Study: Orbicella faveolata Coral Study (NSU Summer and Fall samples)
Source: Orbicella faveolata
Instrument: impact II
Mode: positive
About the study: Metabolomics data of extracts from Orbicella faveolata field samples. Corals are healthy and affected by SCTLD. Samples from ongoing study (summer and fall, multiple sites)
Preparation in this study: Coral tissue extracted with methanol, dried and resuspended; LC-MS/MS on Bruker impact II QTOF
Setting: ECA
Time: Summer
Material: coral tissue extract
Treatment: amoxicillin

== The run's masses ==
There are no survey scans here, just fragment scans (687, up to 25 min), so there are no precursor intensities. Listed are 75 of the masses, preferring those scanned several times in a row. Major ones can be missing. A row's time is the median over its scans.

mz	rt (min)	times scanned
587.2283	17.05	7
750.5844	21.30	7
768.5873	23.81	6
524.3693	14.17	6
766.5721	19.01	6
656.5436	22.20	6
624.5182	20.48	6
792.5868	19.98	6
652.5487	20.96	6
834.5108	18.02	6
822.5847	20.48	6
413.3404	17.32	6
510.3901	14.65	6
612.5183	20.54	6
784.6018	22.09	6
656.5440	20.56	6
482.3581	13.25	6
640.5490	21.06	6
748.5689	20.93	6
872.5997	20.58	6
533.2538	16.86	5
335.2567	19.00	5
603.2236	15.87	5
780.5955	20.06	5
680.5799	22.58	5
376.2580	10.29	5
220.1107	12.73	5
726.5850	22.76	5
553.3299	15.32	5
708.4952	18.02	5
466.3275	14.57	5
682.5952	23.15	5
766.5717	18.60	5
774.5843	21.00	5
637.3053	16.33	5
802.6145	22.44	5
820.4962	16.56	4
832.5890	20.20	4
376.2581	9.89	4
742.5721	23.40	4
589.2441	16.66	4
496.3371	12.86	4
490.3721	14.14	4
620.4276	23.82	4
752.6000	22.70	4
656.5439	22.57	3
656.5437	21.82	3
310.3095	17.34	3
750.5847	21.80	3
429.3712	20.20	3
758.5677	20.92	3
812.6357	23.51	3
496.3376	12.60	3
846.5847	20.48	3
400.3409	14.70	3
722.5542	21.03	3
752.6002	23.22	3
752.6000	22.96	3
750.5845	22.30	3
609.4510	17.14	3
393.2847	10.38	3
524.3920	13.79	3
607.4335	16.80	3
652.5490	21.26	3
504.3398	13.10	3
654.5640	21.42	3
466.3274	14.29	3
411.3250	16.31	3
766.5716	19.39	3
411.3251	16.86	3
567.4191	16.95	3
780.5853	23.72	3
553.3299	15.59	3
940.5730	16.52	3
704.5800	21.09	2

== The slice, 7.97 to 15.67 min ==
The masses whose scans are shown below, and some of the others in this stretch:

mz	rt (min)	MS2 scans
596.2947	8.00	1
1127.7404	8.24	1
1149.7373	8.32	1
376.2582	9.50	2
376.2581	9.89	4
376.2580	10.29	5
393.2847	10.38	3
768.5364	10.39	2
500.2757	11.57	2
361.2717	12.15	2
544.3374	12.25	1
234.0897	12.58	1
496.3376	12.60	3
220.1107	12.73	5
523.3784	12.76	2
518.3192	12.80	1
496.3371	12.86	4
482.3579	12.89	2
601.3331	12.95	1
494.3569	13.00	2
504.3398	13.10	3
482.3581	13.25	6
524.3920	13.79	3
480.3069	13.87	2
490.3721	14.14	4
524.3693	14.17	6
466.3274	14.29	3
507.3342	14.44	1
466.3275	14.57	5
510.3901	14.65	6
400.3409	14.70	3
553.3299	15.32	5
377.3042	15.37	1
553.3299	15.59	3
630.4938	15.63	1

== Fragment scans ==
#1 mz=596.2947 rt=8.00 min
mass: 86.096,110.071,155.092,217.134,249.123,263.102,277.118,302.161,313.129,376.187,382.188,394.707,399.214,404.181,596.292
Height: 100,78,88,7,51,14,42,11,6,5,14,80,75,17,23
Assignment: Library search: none. No formula scored well. Fragments with one fitting formula: 155.092 C6H11N4O+, 110.071 C5H8N3+, 86.096 C5H12N+. Often a marker: 110.071 (histidine immonium), 86.096 (leucine or isoleucine immonium); isomers are possible.

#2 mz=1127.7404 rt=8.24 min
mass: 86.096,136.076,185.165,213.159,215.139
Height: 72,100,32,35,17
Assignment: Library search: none. No formula scored well. Fragments with one fitting formula: 136.076 C8H10NO+, 86.096 C5H12N+. Often a marker: 136.076 (tyrosine immonium), 86.096 (leucine or isoleucine immonium); isomers are possible.

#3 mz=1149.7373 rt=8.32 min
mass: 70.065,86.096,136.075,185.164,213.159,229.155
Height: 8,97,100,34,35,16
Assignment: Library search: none. No formula scored well. Fragments with one fitting formula: 136.075 C8H10NO+, 86.096 C5H12N+, 70.065 C4H8N+. Often a marker: 136.075 (tyrosine immonium), 86.096 (leucine or isoleucine immonium); isomers are possible.

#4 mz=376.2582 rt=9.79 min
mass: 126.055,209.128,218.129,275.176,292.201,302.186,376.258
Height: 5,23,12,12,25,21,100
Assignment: [M+H]+ of C21H33N3O3; best candidate, uncertain: CC(C)(C)C(=O)Nc1cc(NC(=O)C(C)(C)C)cc(NC(=O)C(C)(C)C)c1. Confidence 0.68. Class: Benzene and substituted derivatives.
Peak formulas, by exact mass:
- 126.055: C6H8NO2+
- 209.128: C11H17N2O2+
- 218.129: C12H16N3O+
- 275.176: C16H23N2O2+
- 292.201: C16H26N3O2+
- 302.186: C17H24N3O2+
- 376.258: C21H34N3O3+ precursor
Chance of each structure for C21H33N3O3 [M+H]+:
- 0.68 CC(C)(C)C(=O)Nc1cc(NC(=O)C(C)(C)C)cc(NC(=O)C(C)(C)C)c1
- 0.32 not listed

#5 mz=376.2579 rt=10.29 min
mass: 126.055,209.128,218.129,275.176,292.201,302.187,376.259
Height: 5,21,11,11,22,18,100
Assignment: [M+H]+ of C21H33N3O3; best candidate, uncertain: CC(C)(C)C(=O)Nc1cc(NC(=O)C(C)(C)C)cc(NC(=O)C(C)(C)C)c1. Confidence 0.68. Class: Benzene and substituted derivatives.
Peak formulas, by exact mass:
- 126.055: C6H8NO2+
- 209.128: C11H17N2O2+
- 218.129: C12H16N3O+
- 275.176: C16H23N2O2+
- 292.201: C16H26N3O2+
- 376.259: C21H34N3O3+ precursor
Chance of each structure for C21H33N3O3 [M+H]+:
- 0.68 CC(C)(C)C(=O)Nc1cc(NC(=O)C(C)(C)C)cc(NC(=O)C(C)(C)C)c1
- 0.32 not listed

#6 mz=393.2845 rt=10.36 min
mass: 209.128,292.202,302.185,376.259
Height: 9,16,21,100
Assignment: [M+NH4]+ of C21H33N3O3; best candidate, uncertain: CC(C)(C)C(=O)Nc1cc(NC(=O)C(C)(C)C)cc(NC(=O)C(C)(C)C)c1. Confidence 0.65. Class: Benzene and substituted derivatives.
Peak formulas, by exact mass:
- 209.128: C11H17N2O2+
- 292.202: C16H26N3O2+
- 376.259: C21H34N3O3+
Chance of each structure for C21H33N3O3 [M+NH4]+:
- 0.65 CC(C)(C)C(=O)Nc1cc(NC(=O)C(C)(C)C)cc(NC(=O)C(C)(C)C)c1
- 0.05 N-[3,5-bis(2-methylbutanoylamino)phenyl]-2-methylbutanamide, CCC(C)C(=O)Nc1cc(NC(=O)C(C)CC)cc(NC(=O)C(C)CC)c1
- 0.30 not listed

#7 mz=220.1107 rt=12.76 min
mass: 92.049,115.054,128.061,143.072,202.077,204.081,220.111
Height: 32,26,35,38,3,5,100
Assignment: Likely N-phenyl-2H-naphthalen-1-imine, C1=Cc2ccccc2C(=Nc2ccccc2)C1 (C16H13N, [M+H]+). Confidence 0.72. Class: Naphthalenes.
Peak formulas, by exact mass:
- 92.049: C6H6N+
- 115.054: C9H7+
- 128.061: C10H8+•
- 143.072: C10H9N+•
- 204.081: C15H10N+
- 220.111: C16H14N+ precursor
Chance of each structure for C16H13N [M+H]+:
- 0.72 N-phenyl-2H-naphthalen-1-imine, C1=Cc2ccccc2C(=Nc2ccccc2)C1
- 0.06 N-phenyl-1H-naphthalen-2-imine, C1=Cc2ccccc2CC1=Nc1ccccc1
- 0.22 not listed

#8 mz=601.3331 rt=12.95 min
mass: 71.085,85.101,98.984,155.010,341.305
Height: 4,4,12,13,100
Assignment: Likely the lipid LPI 18:0 (C27H53O12P, [M+H]+). Confidence 0.78.
Peak formulas, by exact mass:
- 71.085: C5H11+
- 85.101: C6H13+
- 98.984: H4O4P+
- 155.010: C3H8O5P+
- 341.305: C21H41O3+

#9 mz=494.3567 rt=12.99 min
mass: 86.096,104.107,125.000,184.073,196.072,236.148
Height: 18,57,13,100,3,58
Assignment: A weak lead: LPC O-17:1, C25H52NO6P, [M+H]+. This scan alone may not settle the call. Confidence 0.60.
Peak formulas, by exact mass:
- 86.096: C5H12N+
- 104.107: C5H14NO+
- 125.000: C2H6O4P+
- 184.073: C5H15NO4P+

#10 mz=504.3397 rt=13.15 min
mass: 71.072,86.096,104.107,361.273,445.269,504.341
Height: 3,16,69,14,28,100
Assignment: A weak lead: LPC O-16:0, C24H52NO6P, [M+Na]+. Confidence 0.58.
Peak formulas, by exact mass:
- 86.096: C5H12N+
- 104.107: C5H14NO+
- 361.273: C23H37O3+
- 445.269: C21H43NaO6P+
- 504.341: C24H52NNaO6P+ precursor

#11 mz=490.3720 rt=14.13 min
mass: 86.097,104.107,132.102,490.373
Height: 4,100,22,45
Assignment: Likely LDGCC 16:0, CCCCCCCCCCCCCCCC(=O)OCC(O)COC(OCC[N+](C)(C)C)C(=O)[O-] or a close isomer (C26H51NO7, [M+H]+). Confidence 0.84.
Peak formulas, by exact mass:
- 104.107: C5H14NO+
- 132.102: C6H14NO2+
- 490.373: C26H52NO7+ precursor

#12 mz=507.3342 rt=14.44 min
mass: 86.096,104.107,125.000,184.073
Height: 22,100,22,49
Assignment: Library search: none. No formula scored well. Fragments with one fitting formula: 104.107 C5H14NO+, 86.096 C5H12N+. Often a marker: 104.107 (choline); isomers are possible.

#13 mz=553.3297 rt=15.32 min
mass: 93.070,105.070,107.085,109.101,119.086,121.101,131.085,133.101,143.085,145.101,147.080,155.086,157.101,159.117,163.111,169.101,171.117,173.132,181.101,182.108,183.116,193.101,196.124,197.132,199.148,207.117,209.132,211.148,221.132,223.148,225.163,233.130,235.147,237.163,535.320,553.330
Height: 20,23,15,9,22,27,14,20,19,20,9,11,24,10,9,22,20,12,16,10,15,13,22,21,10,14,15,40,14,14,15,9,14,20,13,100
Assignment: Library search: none. Tentative formulas, best first: C37H45O4+ 0.84. If C37H45O4+: assigned product ions: 535.320 C37H43O3+, 237.163 C18H21+, 235.147 C18H19+, 225.163 C17H21+, 223.148 C17H19+, 221.132 C17H17+, 211.148 C16H19+, 209.132 C16H17+, 207.117 C16H15+, 199.148 C15H19+, 197.132 C15H17+, 193.101 C15H13+, 183.116 C14H15+, 181.101 C14H13+, 173.132 C13H17+, 171.117 C13H15+, 169.101 C13H13+, 163.111 C11H15O+, 159.117 C12H15+, 157.101 C12H13+, 155.086 C12H11+, 147.080 C10H11O+, 145.101 C11H13+, 143.085 C11H11+, 133.101 C10H13+, 131.085 C10H11+, 121.101 C9H13+, 119.086 C9H11+, 109.101 C8H13+, 107.085 C8H11+, 105.070 C8H9+, 93.070 C7H9+. Mass differences fit H2O to 535.320.

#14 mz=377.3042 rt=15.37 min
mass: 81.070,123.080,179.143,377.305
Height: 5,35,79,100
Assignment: Ion C24H41O3+, likely [M+H]+ of C24H40O3; structure open. Confidence 0.83.
Peak formulas, by exact mass:
- 81.070: C6H9+
- 123.080: C8H11O+
- 179.143: C12H19O+
- 377.305: C24H41O3+ precursor
Chance of each structure for C24H40O3 [M+H]+:
- 0.14 CCCCCc1oc(C=CCCCCCCCCCCC(=O)O)c(C)c1C (in silico)
- 0.86 not listed

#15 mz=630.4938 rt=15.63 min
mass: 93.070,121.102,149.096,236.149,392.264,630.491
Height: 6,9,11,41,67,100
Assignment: Tentative composition C35H68NO8+.
Peak formulas, by exact mass:
- 93.070: C7H9+
- 121.102: C9H13+
- 149.096: C10H13O+
- 236.149: C10H22NO5+
- 392.264: C19H38NO7+
- 630.491: C35H68NO8+ precursor

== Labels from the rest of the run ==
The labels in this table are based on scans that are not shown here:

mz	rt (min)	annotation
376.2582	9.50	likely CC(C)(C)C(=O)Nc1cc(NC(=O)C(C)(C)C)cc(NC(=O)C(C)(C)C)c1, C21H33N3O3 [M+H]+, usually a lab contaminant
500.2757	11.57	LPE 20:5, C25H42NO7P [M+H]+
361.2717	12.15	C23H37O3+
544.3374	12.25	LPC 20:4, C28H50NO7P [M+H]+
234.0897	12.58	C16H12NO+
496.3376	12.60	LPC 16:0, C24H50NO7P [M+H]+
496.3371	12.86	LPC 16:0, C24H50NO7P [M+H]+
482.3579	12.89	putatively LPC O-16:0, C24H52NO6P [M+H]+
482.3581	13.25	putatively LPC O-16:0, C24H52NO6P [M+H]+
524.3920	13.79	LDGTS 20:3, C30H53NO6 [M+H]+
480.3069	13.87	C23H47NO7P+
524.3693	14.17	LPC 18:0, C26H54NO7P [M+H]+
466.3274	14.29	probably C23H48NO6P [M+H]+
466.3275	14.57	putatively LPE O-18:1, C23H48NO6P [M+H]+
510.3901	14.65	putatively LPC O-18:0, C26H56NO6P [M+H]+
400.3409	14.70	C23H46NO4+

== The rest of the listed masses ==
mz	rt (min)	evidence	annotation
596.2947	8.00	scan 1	not assigned
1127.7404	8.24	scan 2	not assigned
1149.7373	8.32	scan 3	not assigned
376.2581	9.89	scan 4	tentatively CC(C)(C)C(=O)Nc1cc(NC(=O)C(C)(C)C)cc(NC(=O)C(C)(C)C)c1, C21H33N3O3 [M+H]+, usually a lab contaminant
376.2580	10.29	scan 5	tentatively CC(C)(C)C(=O)Nc1cc(NC(=O)C(C)(C)C)cc(NC(=O)C(C)(C)C)c1, C21H33N3O3 [M+H]+, usually a lab contaminant
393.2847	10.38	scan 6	tentatively CC(C)(C)C(=O)Nc1cc(NC(=O)C(C)(C)C)cc(NC(=O)C(C)(C)C)c1, C21H33N3O3 [M+NH4]+, usually a lab contaminant
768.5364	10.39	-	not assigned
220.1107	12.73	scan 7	likely N-phenyl-2H-naphthalen-1-imine, C16H13N [M+H]+
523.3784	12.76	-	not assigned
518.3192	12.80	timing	probably [M+Na]+ of the molecule that gives 496.3371 (LPC 16:0)
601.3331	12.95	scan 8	likely LPI 18:0, C27H53O12P [M+H]+
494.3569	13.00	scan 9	tentatively LPC O-17:1, C25H52NO6P [M+H]+
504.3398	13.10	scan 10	tentatively LPC O-16:0, C24H52NO6P [M+Na]+
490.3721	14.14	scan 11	likely LDGCC 16:0 or an isomer, C26H51NO7 [M+H]+
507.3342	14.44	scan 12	not assigned
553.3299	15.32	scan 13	not assigned
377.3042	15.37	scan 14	probably C24H40O3 [M+H]+
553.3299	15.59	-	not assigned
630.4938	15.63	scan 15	tentatively C35H68NO8+

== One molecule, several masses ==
- At 12.86 min, 2 masses probably come from one molecule, LPC 16:0 (C24H50NO7P): 496.3371 [M+H]+ and 518.3192 [M+Na]+.